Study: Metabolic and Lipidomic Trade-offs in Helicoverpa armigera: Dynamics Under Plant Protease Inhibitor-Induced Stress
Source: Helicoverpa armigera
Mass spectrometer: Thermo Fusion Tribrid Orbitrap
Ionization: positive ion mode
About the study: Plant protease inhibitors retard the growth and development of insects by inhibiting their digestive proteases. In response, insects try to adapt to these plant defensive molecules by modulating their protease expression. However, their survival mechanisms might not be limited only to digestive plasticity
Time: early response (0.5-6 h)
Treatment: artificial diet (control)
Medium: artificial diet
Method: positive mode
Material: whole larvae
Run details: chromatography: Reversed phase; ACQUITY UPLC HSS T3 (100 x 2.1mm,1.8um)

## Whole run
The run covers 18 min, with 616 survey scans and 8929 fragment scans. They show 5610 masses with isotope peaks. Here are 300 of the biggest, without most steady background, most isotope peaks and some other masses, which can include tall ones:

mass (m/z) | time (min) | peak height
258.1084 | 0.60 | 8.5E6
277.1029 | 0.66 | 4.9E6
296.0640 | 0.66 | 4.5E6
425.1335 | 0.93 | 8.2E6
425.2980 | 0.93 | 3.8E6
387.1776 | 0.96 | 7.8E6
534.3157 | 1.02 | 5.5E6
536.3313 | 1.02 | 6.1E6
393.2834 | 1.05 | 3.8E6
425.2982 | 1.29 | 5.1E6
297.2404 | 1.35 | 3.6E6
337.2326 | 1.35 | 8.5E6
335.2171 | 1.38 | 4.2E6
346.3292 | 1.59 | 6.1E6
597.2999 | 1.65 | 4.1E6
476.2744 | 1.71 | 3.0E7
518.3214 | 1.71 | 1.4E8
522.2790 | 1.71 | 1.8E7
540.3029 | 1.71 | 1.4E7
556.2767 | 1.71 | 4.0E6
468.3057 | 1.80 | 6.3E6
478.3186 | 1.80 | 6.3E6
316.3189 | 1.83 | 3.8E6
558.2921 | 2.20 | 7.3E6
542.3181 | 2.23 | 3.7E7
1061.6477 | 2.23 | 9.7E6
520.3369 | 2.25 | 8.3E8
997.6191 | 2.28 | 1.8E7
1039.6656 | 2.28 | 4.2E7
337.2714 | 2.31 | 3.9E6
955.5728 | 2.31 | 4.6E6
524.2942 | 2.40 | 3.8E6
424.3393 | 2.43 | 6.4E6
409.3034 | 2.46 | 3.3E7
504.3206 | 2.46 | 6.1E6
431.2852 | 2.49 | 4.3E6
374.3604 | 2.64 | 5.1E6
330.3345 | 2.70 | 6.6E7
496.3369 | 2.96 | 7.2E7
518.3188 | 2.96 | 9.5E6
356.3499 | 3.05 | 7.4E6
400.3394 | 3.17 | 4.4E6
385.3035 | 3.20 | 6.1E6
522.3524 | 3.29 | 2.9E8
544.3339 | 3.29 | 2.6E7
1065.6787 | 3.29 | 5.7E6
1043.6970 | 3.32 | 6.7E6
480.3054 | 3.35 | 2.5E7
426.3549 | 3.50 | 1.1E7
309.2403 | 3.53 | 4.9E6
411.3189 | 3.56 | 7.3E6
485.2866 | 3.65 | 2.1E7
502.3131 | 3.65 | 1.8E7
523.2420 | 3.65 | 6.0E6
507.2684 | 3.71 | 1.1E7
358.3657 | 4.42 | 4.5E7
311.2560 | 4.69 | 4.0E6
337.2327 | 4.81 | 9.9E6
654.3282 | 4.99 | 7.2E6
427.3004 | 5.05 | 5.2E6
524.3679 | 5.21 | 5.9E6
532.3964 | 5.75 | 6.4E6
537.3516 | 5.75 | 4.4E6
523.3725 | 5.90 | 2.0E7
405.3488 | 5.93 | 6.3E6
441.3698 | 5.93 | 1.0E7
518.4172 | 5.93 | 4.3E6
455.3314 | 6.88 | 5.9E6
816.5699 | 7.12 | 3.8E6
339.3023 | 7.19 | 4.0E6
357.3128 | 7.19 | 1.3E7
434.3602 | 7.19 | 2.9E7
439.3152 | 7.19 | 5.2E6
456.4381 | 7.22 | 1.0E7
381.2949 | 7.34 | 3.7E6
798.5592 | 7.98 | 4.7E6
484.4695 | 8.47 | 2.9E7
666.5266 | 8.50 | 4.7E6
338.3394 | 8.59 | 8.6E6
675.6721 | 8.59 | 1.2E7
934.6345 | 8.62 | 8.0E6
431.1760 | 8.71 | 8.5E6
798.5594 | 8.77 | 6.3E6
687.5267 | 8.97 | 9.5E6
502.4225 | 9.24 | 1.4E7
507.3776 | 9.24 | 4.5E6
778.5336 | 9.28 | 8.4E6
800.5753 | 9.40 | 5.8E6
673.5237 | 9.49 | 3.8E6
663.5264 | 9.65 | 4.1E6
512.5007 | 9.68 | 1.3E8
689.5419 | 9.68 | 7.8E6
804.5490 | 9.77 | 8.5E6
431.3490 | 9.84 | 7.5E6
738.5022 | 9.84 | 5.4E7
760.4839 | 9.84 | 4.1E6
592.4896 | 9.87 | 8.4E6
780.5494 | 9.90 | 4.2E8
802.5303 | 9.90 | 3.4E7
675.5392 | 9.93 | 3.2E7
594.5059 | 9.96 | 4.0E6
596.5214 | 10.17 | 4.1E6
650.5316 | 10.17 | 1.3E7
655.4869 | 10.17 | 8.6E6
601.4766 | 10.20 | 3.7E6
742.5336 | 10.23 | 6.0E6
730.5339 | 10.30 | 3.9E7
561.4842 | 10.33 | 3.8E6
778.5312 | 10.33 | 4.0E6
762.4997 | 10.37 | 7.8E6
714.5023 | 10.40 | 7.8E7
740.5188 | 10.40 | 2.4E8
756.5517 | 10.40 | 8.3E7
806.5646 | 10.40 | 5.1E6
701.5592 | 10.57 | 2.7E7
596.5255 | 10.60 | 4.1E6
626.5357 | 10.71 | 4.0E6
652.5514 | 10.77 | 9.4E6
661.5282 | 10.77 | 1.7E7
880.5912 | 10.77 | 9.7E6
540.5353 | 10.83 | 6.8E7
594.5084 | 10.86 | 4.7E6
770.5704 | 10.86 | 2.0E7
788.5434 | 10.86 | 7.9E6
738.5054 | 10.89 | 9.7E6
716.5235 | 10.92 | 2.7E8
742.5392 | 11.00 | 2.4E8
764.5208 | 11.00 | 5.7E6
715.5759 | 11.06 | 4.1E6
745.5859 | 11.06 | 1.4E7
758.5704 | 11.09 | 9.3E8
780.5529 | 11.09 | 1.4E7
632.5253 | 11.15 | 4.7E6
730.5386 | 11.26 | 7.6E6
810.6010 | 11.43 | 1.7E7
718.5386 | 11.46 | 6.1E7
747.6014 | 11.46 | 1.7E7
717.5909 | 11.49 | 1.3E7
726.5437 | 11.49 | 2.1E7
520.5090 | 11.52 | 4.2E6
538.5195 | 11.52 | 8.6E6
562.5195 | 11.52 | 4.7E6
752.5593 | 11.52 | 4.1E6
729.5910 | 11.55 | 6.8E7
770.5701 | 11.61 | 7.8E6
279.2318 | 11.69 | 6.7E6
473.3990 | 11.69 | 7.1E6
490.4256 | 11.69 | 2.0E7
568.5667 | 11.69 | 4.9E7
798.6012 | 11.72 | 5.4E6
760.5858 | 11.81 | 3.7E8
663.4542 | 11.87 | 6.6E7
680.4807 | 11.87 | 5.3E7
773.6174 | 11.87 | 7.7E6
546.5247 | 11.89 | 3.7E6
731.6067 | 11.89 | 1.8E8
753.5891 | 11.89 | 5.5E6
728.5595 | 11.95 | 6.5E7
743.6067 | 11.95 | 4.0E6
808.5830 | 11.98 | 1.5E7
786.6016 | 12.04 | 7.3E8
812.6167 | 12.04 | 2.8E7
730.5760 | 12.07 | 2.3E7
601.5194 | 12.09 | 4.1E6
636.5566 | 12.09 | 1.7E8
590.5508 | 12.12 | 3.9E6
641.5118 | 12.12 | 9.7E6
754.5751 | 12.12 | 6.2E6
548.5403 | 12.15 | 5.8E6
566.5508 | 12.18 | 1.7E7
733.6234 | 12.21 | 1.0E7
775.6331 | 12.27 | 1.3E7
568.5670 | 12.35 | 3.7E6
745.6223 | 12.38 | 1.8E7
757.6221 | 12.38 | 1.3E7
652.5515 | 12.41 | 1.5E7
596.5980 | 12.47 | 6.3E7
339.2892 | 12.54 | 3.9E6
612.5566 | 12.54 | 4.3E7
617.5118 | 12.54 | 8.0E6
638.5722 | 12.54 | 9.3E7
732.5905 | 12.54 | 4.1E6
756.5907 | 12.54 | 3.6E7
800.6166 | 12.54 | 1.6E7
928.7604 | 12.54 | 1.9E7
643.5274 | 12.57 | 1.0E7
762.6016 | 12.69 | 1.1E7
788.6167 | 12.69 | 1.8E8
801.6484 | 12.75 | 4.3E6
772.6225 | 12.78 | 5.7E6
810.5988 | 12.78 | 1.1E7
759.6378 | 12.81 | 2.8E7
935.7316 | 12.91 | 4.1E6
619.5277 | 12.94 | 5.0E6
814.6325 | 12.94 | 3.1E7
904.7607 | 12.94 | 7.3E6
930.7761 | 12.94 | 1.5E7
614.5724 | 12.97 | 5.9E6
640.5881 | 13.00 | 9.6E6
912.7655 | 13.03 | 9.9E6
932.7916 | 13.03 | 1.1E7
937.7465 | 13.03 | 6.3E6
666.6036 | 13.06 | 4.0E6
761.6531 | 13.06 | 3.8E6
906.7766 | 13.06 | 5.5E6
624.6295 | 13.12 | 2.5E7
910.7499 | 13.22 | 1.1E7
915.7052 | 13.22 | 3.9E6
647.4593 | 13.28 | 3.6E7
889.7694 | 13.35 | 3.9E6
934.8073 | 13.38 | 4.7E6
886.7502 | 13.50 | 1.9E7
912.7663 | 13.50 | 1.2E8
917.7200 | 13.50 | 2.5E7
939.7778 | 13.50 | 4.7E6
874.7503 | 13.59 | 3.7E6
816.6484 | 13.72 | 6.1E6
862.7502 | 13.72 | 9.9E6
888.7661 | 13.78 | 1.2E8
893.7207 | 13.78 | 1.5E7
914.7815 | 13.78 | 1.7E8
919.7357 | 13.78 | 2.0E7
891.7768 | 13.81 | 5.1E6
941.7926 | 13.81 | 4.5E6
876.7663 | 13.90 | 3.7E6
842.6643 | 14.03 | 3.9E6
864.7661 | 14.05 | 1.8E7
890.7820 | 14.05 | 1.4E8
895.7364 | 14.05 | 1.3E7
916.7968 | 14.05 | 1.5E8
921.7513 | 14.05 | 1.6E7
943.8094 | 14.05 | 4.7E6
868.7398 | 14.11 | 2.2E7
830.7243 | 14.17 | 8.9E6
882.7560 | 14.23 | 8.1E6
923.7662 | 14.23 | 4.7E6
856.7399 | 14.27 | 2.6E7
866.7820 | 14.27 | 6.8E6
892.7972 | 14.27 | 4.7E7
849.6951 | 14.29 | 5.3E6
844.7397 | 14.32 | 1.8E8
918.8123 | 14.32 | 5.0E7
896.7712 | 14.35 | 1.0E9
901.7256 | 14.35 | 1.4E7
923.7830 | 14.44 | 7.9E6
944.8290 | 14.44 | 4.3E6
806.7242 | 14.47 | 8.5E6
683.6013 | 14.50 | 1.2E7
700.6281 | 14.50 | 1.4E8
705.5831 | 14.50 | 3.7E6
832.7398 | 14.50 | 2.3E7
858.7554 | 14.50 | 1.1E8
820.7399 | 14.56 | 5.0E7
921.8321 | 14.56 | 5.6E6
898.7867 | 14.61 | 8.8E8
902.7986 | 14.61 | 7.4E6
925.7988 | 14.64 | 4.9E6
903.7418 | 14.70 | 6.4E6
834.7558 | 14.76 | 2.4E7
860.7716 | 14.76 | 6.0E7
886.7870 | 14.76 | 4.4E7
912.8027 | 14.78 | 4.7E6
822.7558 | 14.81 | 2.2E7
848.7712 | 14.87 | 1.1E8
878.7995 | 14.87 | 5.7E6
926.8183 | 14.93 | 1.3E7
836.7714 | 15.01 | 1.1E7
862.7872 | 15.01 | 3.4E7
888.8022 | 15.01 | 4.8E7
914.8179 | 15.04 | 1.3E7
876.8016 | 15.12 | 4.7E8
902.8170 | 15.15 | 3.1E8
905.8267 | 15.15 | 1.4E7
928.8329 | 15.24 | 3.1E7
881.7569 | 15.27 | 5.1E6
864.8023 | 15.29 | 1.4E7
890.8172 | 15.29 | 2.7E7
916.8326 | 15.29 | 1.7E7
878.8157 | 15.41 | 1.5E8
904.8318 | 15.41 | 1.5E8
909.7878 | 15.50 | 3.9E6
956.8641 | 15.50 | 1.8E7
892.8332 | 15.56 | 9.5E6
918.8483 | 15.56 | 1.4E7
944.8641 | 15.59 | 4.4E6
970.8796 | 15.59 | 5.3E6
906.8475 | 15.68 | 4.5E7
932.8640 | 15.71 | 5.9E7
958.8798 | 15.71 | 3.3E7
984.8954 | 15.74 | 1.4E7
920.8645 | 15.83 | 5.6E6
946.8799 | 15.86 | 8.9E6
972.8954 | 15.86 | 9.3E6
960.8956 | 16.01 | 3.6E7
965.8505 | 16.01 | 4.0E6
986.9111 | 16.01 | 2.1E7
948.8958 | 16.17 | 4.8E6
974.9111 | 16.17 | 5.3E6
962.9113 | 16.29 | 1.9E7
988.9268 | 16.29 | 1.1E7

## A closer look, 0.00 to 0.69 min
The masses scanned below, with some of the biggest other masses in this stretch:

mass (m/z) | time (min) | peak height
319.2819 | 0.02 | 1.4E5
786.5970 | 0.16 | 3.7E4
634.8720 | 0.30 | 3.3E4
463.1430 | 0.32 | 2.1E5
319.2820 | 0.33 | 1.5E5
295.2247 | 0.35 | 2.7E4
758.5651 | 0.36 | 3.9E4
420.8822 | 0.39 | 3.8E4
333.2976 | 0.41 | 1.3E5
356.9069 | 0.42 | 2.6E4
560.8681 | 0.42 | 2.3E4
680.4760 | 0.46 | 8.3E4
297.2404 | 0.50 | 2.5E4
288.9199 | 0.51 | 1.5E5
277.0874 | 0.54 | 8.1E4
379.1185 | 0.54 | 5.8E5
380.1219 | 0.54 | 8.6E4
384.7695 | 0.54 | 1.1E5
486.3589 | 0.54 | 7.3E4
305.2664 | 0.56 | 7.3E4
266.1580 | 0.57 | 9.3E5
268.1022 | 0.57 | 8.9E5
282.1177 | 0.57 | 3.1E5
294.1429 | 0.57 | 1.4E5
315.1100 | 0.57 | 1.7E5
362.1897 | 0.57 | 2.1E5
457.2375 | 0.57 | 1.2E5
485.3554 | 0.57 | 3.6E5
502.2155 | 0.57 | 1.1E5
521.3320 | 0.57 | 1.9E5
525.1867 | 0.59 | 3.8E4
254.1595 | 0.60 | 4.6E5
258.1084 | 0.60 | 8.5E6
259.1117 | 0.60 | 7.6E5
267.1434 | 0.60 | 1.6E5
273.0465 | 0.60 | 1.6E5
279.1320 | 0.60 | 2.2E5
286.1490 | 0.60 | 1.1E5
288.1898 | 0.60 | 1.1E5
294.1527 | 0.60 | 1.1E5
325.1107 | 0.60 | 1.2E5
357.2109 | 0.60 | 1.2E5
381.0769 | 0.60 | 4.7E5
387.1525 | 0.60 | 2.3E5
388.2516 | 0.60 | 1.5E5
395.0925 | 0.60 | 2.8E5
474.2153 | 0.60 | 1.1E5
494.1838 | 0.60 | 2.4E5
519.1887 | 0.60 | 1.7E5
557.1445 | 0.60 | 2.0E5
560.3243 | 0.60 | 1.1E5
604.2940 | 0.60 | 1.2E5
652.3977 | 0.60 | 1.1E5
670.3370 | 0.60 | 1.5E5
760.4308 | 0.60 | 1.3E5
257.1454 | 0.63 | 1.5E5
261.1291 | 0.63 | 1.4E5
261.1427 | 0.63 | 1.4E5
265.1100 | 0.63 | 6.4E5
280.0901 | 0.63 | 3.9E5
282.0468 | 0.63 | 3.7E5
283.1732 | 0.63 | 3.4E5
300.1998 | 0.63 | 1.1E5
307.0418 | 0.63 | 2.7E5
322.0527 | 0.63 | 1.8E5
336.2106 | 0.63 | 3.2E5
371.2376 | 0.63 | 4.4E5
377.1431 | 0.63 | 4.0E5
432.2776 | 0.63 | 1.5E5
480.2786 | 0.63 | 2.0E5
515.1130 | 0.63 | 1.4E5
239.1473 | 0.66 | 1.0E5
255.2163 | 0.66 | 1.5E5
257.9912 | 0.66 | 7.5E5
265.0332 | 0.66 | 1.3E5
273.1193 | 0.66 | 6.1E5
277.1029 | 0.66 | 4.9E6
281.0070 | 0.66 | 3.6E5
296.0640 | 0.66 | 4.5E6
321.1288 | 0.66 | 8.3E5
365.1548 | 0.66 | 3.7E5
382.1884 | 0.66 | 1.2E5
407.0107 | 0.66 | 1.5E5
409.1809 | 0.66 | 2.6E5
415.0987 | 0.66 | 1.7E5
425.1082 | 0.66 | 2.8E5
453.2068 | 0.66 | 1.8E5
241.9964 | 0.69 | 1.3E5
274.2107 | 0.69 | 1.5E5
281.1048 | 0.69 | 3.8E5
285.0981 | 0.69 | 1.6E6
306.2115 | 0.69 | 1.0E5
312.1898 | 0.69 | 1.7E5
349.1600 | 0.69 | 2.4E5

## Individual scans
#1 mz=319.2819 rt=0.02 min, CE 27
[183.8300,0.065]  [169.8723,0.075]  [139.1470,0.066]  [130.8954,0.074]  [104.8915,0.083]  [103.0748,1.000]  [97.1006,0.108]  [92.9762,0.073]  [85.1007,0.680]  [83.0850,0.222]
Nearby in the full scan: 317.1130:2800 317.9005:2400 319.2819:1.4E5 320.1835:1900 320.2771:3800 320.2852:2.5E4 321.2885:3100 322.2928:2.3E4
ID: Likely formula C18H38O4 ([M+H]+, ion C18H39O4+).
Candidates for C18H38O4 [M+H]+, with the chance of each: 1-[2-[2-(2-methoxyethoxy)ethoxy]ethoxy]undecane, CCCCCCCCCCCOCCOCCOCCOC (11%); something else (89%)

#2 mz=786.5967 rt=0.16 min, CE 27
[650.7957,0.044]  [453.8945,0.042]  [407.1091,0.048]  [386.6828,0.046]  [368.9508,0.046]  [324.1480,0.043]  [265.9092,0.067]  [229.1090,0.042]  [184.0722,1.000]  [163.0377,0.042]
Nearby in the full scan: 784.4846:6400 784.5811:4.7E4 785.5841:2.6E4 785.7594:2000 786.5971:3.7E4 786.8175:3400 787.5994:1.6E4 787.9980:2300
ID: [M+H]+ of PC 36:2, C44H84NO8P (rule-based lipid annotation). Sum composition; the individual chains are not resolved.

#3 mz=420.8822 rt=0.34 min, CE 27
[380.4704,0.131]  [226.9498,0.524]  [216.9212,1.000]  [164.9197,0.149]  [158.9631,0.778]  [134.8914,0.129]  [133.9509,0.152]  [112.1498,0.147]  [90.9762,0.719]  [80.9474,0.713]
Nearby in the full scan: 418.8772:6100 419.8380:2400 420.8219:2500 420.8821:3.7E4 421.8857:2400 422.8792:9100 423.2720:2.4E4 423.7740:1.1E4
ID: Likely inorganic or metal-containing ion.

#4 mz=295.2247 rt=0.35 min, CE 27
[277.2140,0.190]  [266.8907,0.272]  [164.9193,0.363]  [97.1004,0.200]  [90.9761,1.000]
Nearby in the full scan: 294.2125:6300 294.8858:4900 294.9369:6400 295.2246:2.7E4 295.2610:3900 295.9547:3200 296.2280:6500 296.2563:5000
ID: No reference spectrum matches. Formula: undetermined. Neutral losses: H2O to 277.2140. By mass alone: 97.1004 C7H13+.

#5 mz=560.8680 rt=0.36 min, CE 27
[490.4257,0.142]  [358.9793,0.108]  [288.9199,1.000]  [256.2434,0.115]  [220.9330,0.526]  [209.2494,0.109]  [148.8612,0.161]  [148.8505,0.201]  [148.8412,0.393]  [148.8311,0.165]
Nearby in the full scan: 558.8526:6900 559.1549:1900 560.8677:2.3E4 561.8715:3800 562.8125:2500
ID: Likely inorganic or metal-containing ion.

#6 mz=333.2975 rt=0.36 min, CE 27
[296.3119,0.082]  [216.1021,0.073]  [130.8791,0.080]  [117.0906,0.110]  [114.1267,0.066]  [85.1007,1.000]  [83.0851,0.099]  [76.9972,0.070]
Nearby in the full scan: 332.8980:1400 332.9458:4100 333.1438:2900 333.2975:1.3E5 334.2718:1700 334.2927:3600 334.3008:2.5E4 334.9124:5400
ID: Tentative composition C19H41O4+.

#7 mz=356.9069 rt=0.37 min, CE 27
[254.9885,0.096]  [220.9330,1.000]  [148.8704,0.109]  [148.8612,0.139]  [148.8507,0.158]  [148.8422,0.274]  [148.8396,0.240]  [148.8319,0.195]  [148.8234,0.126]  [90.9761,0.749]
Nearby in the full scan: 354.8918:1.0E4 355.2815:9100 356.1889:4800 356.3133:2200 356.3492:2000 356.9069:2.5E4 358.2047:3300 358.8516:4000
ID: Likely inorganic or metal-containing ion.

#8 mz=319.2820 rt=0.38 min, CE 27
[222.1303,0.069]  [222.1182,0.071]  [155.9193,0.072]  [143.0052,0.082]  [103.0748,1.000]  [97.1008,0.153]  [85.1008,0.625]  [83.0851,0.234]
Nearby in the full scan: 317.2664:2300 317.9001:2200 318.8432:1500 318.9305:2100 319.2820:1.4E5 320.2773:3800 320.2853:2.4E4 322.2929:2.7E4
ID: Likely formula C18H38O4 ([M+H]+, ion C18H39O4+). Class: Organooxygen compounds.
Candidates for C18H38O4 [M+H]+, with the chance of each: 1-[2-[2-(2-methoxyethoxy)ethoxy]ethoxy]undecane, CCCCCCCCCCCOCCOCCOCCOC (11%); something else (89%)

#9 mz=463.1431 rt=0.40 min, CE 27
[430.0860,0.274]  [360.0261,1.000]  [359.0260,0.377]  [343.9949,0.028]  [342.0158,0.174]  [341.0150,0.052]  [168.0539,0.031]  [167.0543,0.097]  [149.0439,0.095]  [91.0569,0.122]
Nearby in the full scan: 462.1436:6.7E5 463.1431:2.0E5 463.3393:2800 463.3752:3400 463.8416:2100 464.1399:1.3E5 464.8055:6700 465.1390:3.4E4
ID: Likely siloxane background ion. This scan alone may not settle the call.

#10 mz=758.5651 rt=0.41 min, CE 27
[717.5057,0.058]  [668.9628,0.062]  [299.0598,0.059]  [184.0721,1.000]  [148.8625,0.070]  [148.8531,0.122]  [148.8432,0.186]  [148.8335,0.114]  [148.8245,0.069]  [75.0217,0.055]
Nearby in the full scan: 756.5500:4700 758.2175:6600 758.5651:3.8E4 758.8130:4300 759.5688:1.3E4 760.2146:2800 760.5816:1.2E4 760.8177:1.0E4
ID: phosphatidylcholine; PC 34:2; C42H80NO8P; [M+H]+.

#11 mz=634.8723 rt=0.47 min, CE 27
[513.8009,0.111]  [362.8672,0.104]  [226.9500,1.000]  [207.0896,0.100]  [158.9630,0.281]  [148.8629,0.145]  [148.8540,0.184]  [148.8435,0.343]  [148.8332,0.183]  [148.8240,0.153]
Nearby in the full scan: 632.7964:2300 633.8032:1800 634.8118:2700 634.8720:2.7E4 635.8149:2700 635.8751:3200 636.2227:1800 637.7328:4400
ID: Likely salt cluster ion.

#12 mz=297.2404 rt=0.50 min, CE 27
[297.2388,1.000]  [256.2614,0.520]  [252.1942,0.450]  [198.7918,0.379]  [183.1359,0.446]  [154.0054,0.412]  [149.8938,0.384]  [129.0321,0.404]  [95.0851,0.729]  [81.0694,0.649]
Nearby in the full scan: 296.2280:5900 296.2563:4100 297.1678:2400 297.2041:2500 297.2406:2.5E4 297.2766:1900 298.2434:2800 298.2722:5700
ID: Ion formula C18H33O3+; adduct and structure open. This scan alone may not settle the call.

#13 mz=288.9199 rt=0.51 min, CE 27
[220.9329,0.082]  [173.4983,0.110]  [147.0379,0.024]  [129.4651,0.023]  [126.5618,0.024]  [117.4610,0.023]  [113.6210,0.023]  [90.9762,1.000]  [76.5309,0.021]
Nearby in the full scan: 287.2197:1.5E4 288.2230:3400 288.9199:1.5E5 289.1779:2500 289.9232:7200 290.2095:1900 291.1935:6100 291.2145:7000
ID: Likely inorganic or metal-containing ion. This scan alone may not settle the call.

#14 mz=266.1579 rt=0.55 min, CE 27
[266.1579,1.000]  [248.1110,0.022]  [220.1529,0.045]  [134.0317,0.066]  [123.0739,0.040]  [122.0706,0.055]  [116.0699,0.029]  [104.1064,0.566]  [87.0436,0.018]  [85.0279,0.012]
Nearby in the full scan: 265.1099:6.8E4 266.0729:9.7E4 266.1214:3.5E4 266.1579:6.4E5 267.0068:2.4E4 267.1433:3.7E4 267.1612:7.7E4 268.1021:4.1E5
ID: Likely formula C11H24NO6 ([M]+, ion C11H24NO6+). This scan alone may not settle the call.
Candidates for C11H24NO6 [M]+, with the chance of each: C[N+](C)(C)CCOC1OC(CO)C(O)C(O)C1O (42%); C[N+](C)(C)CCOCC1OC(O)C(O)C(O)C1O (6%); C[N+](C)(C)CCOC1(CO)OC(CO)C(O)C1O (in silico) (3%); something else (49%)

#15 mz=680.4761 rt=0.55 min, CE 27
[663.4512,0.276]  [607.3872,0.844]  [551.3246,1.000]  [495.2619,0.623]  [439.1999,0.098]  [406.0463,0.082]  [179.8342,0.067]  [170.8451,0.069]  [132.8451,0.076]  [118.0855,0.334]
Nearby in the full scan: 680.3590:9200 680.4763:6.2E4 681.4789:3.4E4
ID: [M+NH4]+ of C42H63O4P; best candidate, uncertain: Tris(2,4-di-tert-butylphenyl)phosphate, CC(C)(C)c1ccc(OP(=O)(Oc2ccc(C(C)(C)C)cc2C(C)(C)C)Oc2ccc(C(C)(C)C)cc2C(C)(C)C)c(C(C)(C)C)c1. Class: Organic phosphoric acids and derivatives.
Candidates for C42H63O4P [M+NH4]+, with the chance of each: Tris(2,4-di-tert-butylphenyl)phosphate, CC(C)(C)c1ccc(OP(=O)(Oc2ccc(C(C)(C)C)cc2C(C)(C)C)Oc2ccc(C(C)(C)C)cc2C(C)(C)C)c(C(C)(C)C)c1 (61%); something else (39%)

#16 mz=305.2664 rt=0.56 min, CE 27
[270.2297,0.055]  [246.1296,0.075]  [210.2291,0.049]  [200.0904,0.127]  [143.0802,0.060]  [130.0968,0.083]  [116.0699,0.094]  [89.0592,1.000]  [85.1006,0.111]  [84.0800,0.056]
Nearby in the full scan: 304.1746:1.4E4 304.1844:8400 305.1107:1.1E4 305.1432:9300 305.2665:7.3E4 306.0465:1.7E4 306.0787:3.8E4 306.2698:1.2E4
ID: Likely formula C17H36O4 ([M+H]+, ion C17H37O4+). This scan alone may not settle the call.
Candidates for C17H36O4 [M+H]+, with the chance of each: CCCCCCCCCCOCCOCCOCC(C)O (in silico) (14%); something else (86%)

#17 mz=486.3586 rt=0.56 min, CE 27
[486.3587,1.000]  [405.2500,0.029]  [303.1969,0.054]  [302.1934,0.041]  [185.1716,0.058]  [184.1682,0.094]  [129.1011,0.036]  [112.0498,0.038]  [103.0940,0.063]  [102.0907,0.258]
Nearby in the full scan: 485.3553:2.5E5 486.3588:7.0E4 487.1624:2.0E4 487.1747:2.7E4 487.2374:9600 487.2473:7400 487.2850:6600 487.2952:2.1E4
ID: Likely formula C26H48N2O6 ([M+H]+, ion C26H49N2O6+). What was isolated is the M+1 isotope of that ion.

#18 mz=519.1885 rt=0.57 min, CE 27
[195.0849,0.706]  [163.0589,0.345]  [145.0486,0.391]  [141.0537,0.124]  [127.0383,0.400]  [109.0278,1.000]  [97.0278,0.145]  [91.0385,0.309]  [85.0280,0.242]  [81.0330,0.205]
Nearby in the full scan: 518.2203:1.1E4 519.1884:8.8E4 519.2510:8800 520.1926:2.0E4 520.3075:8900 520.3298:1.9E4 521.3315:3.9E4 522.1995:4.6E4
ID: Likely formula C19H34O16 ([M+H]+, ion C19H35O16+). Class: Organooxygen compounds.

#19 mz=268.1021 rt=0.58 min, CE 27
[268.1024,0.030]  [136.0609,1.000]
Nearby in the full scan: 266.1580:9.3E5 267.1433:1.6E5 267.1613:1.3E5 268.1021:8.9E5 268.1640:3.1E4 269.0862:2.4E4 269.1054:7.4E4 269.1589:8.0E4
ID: Likely Adenosine, Nc1ncnc2c1ncn2C1OC(CO)C(O)C1O (C10H13N5O4, [M+H]+).
Candidates for C10H13N5O4 [M+H]+, with the chance of each: Adenosine, Nc1ncnc2c1ncn2C1OC(CO)C(O)C1O (81%); something else (19%)

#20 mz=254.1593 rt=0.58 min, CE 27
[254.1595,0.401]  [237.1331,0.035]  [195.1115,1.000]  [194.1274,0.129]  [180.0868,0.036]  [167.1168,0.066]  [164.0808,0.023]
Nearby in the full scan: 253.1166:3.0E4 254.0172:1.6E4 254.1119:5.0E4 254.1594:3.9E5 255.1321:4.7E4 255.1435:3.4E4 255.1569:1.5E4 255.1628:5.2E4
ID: [M+H]+ of C11H19N5O2; a weak lead is Verpacamide A, NC(N)=NCCCC1NC(=O)C2CCCN2C1=O or something close to it. Class: Carboxylic acids and derivatives.

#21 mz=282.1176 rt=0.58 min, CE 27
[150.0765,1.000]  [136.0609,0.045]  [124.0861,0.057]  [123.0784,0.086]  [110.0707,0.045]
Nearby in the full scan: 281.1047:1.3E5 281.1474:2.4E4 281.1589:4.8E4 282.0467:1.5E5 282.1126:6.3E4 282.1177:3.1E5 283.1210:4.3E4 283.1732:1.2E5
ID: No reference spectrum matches. Candidate ion formulas, none certain: C10H20NO8+, score 0.40.

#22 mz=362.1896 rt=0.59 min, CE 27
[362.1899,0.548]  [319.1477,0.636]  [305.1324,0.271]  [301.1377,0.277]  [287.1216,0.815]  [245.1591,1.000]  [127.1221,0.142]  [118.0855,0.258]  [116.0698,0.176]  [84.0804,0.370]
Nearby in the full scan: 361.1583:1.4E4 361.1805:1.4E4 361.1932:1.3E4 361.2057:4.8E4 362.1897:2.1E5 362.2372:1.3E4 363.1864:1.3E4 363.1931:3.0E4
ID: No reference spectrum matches. Formula: undetermined. By mass alone: 127.1221 C7H15N2+, 118.0855 C5H12NO2+, 116.0698 C5H10NO2+, 84.0804 C5H10N+. Possible markers: 84.0804 (lysine or pipecolate immonium).

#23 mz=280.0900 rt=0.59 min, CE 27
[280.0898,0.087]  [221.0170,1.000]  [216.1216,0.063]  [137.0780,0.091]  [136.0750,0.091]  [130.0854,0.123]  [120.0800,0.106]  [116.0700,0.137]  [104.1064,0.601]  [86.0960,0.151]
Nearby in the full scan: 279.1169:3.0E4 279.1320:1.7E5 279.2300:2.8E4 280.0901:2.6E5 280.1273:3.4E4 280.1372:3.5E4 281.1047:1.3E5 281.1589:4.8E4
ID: Likely Glycero-3-phosphocholine, C[N+](C)(C)CCOP(=O)([O-])OCC(O)CO (C8H20NO6P, [M+Na]+). Class: Glycerophospholipids.
Candidates for C8H20NO6P [M+Na]+, with the chance of each: Glycero-3-phosphocholine, C[N+](C)(C)CCOP(=O)([O-])OCC(O)CO (79%); something else (21%)

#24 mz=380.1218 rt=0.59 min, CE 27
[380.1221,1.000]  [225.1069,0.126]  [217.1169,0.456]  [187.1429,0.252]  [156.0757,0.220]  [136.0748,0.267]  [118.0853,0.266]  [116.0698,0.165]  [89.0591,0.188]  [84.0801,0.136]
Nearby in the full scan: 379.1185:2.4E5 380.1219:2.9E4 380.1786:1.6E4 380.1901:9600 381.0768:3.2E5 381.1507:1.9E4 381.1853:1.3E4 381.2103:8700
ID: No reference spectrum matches. Formula: undetermined. By mass alone: 118.0853 C5H12NO2+, 116.0698 C5H10NO2+, 89.0591 C4H9O2+, 84.0801 C5H10N+. Possible markers: 89.0591 (polyethylene glycol unit), 84.0801 (lysine or pipecolate immonium). The spectrum may be mixed.

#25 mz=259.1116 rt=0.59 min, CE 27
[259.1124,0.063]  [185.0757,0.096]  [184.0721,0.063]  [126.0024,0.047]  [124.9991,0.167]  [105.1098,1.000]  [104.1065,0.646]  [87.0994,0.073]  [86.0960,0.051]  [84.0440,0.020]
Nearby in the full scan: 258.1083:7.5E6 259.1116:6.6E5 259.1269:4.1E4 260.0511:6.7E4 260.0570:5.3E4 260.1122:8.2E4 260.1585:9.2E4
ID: Tentative composition C8H21NO6P+. What was isolated is the M+1 isotope of that ion.

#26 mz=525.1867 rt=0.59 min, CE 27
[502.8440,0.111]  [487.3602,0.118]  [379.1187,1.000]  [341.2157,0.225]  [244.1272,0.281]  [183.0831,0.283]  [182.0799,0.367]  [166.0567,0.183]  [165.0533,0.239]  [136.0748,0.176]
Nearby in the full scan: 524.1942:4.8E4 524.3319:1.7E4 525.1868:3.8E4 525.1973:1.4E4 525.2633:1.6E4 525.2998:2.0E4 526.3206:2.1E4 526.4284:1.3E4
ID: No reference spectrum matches. Formula: undetermined. The spectrum may be mixed.

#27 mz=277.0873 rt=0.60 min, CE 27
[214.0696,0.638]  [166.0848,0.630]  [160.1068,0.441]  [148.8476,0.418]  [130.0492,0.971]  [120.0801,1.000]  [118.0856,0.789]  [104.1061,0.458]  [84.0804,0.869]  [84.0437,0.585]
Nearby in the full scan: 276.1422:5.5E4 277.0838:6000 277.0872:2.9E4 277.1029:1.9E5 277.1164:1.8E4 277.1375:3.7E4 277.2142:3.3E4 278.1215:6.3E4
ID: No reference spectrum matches. Formula: undetermined. By mass alone: 84.0804 C5H10N+. Possible markers: 84.0804 (lysine or pipecolate immonium). The spectrum may be mixed.

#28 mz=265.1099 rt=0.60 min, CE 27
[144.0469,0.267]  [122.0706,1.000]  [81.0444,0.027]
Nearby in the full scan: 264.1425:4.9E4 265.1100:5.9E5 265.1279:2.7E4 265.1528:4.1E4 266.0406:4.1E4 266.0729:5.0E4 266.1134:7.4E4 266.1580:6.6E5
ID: Ion formula C12H17N4OS+; adduct and structure open.

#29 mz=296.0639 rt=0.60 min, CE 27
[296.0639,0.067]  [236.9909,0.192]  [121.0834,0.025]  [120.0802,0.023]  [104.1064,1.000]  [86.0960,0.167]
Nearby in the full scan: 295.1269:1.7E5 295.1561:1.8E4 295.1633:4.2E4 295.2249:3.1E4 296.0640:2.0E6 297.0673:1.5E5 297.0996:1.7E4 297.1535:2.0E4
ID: Elutes with scan 23, and the two masses fit one molecule, C8H20NO6P, as [M+Na]+ there and [M+K]+ here. Likely Glycero-3-phosphocholine, C[N+](C)(C)CCOP(=O)([O-])OCC(O)CO (C8H20NO6P, [M+K]+).
Candidates for C8H20NO6P [M+K]+, with the chance of each: Glycero-3-phosphocholine, C[N+](C)(C)CCOP(=O)([O-])OCC(O)CO (87%); something else (13%)

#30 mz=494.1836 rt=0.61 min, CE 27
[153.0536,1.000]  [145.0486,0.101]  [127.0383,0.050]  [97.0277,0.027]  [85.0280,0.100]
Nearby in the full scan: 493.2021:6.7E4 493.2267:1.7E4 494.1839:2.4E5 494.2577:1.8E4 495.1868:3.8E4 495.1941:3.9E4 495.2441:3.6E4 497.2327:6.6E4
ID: Likely formula C20H28O13 ([M+NH4]+, ion C20H32NO13+). This scan alone may not settle the call.

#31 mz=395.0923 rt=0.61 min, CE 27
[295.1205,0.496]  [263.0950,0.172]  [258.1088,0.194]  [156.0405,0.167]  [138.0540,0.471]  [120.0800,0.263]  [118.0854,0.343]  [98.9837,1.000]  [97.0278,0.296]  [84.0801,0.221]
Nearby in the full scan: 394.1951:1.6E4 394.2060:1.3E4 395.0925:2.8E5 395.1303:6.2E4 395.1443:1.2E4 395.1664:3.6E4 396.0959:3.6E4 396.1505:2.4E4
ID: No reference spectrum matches. Formula: undetermined. By mass alone: 120.0800 C8H10N+, 118.0854 C5H12NO2+, 84.0801 C5H10N+. Possible markers: 120.0800 (phenylalanine immonium), 84.0801 (lysine or pipecolate immonium).

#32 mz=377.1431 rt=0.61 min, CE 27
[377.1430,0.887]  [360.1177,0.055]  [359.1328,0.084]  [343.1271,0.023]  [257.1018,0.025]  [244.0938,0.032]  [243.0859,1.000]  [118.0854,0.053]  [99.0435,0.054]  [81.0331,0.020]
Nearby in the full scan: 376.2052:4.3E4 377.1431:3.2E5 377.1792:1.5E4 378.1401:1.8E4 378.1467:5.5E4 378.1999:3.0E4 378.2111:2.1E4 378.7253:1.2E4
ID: Level 3: C17H20N4O6 | [M+H]+ | Riboflavin or isomer | Cc1cc2nc3c(=O)[nH]c(=O)nc-3n(CC(O)C(O)C(O)CO)c2cc1C

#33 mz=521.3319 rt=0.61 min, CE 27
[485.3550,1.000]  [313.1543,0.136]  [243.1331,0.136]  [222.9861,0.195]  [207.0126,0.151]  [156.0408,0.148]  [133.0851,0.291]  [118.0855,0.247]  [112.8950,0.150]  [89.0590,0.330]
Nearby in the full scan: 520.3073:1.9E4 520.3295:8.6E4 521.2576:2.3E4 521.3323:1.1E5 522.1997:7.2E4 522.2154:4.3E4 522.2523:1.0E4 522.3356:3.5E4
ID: Tentative composition C22H50NO12+. What was isolated is the M+1 isotope of that ion.

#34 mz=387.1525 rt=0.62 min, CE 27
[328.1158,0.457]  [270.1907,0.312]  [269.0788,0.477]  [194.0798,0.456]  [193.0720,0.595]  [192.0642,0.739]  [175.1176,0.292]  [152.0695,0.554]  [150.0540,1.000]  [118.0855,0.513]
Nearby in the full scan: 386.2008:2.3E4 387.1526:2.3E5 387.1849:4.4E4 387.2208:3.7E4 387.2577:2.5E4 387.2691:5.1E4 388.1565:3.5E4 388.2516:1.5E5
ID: [M+H]+ of C20H22N2O6; a weak lead is N-Acetyldopamine dimer-3, CC(=O)NCCc1ccc2c(c1)OC(NC(C)=O)C(c1ccc(O)c(O)c1)O2 or something close to it. Class: Benzodioxanes. This scan alone may not settle the call.
Candidates for C20H22N2O6 [M+H]+, with the chance of each: N-Acetyldopamine dimer-3, CC(=O)NCCc1ccc2c(c1)OC(NC(C)=O)C(c1ccc(O)c(O)c1)O2 (31%); N-Acetyldopamine dimer-1, CC(=O)NCCc1ccc2c(c1)OC(c1ccc(O)c(O)c1)C(NC(C)=O)O2 (29%); something else (40%)

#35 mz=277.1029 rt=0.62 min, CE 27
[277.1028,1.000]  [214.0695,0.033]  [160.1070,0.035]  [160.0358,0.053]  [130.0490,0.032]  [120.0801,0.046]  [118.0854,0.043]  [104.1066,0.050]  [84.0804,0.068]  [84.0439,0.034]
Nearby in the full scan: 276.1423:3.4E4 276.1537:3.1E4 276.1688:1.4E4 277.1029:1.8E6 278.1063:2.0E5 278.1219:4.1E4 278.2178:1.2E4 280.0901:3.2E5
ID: Tentative composition C10H17N2O7+. The call may need more than this one scan.
Candidates for C10H16N2O7 [M+H]+, with the chance of each: .gamma.-Glutamyl-L-glutamic Acid, NC(CCC(=O)NC(CCC(=O)O)C(=O)O)C(=O)O (27%); Glu-glu, NC(CCC(=O)O)C(=O)NC(CCC(=O)O)C(=O)O (4%); something else (69%)

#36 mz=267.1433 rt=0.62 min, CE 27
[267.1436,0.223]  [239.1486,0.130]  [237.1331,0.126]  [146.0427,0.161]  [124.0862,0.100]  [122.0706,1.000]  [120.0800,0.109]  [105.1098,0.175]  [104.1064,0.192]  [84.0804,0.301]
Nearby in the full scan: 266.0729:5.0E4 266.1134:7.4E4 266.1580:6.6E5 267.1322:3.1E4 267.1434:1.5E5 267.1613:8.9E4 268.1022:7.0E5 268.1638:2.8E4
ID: Tentative composition C12H19N4O3+. The spectrum may be mixed.

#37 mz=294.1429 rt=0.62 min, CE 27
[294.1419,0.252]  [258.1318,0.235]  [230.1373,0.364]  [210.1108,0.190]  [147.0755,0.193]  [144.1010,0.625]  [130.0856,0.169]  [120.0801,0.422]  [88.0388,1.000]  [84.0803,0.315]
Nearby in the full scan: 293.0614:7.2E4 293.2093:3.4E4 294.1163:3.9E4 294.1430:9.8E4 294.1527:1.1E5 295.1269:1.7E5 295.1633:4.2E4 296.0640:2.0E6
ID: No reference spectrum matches. Formula: undetermined. By mass alone: 120.0801 C8H10N+, 88.0388 C3H6NO2+, 84.0803 C5H10N+. Possible markers: 120.0801 (phenylalanine immonium), 84.0803 (lysine or pipecolate immonium). The spectrum may be mixed.

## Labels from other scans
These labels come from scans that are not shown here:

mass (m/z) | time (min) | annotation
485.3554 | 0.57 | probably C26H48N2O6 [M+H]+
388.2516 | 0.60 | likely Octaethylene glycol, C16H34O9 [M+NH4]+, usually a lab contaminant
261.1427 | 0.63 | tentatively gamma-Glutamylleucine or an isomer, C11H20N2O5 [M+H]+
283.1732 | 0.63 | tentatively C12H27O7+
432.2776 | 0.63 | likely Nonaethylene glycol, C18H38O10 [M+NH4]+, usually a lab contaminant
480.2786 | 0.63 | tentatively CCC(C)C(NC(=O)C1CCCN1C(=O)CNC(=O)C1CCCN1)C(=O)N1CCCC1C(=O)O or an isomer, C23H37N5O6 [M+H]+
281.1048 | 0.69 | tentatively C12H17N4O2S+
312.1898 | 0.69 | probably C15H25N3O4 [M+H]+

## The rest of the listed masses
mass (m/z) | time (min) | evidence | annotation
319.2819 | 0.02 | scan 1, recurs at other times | probably C18H38O4 [M+H]+ (perhaps background, or a peak's tail)
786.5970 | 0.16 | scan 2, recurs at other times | PC 36:2, C44H84NO8P [M+H]+ (perhaps background, or a peak's tail)
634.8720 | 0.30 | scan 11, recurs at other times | probably a salt cluster ion (perhaps background, or a peak's tail)
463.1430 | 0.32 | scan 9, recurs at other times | probably a siloxane background ion (perhaps background, or a peak's tail)
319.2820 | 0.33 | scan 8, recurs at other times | probably C18H38O4 [M+H]+ (perhaps background, or a peak's tail)
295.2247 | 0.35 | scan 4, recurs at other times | unassigned (perhaps background, or a peak's tail)
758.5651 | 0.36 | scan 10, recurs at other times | PC 34:2, C42H80NO8P [M+H]+ (perhaps background, or a peak's tail)
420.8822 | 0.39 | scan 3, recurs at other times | probably an inorganic or metal-containing ion (perhaps background, or a peak's tail)
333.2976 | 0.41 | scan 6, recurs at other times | tentatively C19H41O4+ (perhaps background, or a peak's tail)
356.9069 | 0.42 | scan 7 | probably an inorganic or metal-containing ion
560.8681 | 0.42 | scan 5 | probably an inorganic or metal-containing ion
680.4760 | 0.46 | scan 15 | tentatively Tris(2,4-di-tert-butylphenyl)phosphate, C42H63O4P [M+NH4]+, usually a lab contaminant
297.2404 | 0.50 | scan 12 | probably C18H33O3+
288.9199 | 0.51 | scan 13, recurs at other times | probably an inorganic or metal-containing ion (perhaps background, or a peak's tail)
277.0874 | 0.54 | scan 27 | unassigned
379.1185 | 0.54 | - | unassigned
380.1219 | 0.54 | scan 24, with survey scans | probably an isotope peak of 379.1185
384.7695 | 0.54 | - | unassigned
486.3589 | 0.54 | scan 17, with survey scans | probably an isotope peak of 485.3554
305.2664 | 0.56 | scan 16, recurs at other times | probably C17H36O4 [M+H]+ (perhaps background, or a peak's tail)
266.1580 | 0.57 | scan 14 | probably C11H24NO6 [M]+
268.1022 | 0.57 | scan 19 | likely Adenosine, C10H13N5O4 [M+H]+
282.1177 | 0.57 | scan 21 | unassigned
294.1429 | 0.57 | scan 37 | unassigned
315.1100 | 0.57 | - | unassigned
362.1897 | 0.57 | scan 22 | unassigned
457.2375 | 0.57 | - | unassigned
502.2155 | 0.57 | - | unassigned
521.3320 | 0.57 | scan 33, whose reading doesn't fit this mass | unassigned
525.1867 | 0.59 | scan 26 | unassigned
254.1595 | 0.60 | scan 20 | tentatively Verpacamide A or an isomer, C11H19N5O2 [M+H]+
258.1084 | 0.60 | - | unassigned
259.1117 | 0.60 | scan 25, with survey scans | probably an isotope peak of 258.1084
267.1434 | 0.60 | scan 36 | tentatively C12H19N4O3+ (the spectrum may be mixed)
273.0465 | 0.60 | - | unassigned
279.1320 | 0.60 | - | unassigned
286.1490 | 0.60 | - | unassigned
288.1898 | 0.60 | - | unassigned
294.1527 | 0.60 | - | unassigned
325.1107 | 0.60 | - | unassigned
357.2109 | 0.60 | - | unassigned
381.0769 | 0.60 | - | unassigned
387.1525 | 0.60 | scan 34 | tentatively N-Acetyldopamine dimer-3 or an isomer, C20H22N2O6 [M+H]+
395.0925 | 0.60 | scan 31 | unassigned
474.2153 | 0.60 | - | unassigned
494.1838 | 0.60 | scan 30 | probably C20H28O13 [M+NH4]+
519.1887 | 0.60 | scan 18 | probably C19H34O16 [M+H]+
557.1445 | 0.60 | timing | probably [M+K]+ of the molecule that gives 519.1887 (C19H34O16)
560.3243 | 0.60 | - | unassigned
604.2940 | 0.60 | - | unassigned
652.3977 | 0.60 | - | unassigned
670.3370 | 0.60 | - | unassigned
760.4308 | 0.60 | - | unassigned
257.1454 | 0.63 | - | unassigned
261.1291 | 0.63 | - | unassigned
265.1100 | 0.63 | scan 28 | C12H17N4OS+
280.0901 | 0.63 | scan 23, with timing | probably [M+Na]+ of the molecule that gives 296.0640 (likely Glycero-3-phosphocholine)
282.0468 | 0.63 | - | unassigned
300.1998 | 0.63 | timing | probably [M+NH4]+ of the molecule that gives 283.1732 (tentatively C12H26O7)
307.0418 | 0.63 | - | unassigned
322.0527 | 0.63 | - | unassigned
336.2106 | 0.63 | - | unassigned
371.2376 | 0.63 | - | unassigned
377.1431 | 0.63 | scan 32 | tentatively Riboflavin or an isomer, C17H20N4O6 [M+H]+
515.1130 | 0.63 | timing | probably [M+K]+ of the molecule that gives 494.1838 (C20H28O13)
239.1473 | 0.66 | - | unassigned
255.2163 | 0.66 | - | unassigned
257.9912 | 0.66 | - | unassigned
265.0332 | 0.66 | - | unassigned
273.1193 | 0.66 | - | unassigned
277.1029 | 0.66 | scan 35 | tentatively C10H17N2O7+
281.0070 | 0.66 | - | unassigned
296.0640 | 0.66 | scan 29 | likely Glycero-3-phosphocholine, C8H20NO6P [M+K]+
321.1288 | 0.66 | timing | probably [M+K]+ of the molecule that gives 283.1732 (tentatively C12H26O7)
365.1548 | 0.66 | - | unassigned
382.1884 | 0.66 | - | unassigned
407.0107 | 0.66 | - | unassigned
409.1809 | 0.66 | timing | probably [M+K]+ of the molecule that gives 388.2516 (likely Octaethylene glycol), usually a lab contaminant
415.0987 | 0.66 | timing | probably [M+K]+ of the molecule that gives 377.1431 (tentatively Riboflavin or an isomer)
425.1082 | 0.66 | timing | probably [M+K]+ of the molecule that gives 387.1525 (tentatively N-Acetyldopamine dimer-3 or an isomer)
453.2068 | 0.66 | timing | probably [M+K]+ of the molecule that gives 432.2776 (likely Nonaethylene glycol), usually a lab contaminant
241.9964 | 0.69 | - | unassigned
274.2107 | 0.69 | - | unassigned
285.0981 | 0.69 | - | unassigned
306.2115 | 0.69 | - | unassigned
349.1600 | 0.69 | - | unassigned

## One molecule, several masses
- At 0.60 min, 2 masses probably come from one molecule, likely Octaethylene glycol (C16H34O9), usually a lab contaminant: 388.2516 [M+NH4]+ and 409.1809 [M+K]+.
- At 0.60 min, 2 masses probably come from one molecule, tentatively N-Acetyldopamine dimer-3 or an isomer (C20H22N2O6): 387.1525 [M+H]+ and 425.1082 [M+K]+.
- At 0.60 min, 2 masses probably come from one molecule, C20H28O13: 494.1838 [M+NH4]+ and 515.1130 [M+K]+.
- At 0.60 min, 2 masses probably come from one molecule, C19H34O16: 519.1887 [M+H]+ and 557.1445 [M+K]+.
- At 0.63 min, 2 masses probably come from one molecule, likely Nonaethylene glycol (C18H38O10), usually a lab contaminant: 432.2776 [M+NH4]+ and 453.2068 [M+K]+.
- At 0.63 min, 2 masses probably come from one molecule, tentatively Riboflavin or an isomer (C17H20N4O6): 377.1431 [M+H]+ and 415.0987 [M+K]+.
- At 0.63 min, 3 masses probably come from one molecule, C12H26O7: 283.1732 [M+H]+, 300.1998 [M+NH4]+ and 321.1288 [M+K]+.
- At 0.66 min, 2 masses probably come from one molecule, likely Glycero-3-phosphocholine (C8H20NO6P): 296.0640 [M+K]+ and 280.0901 [M+Na]+.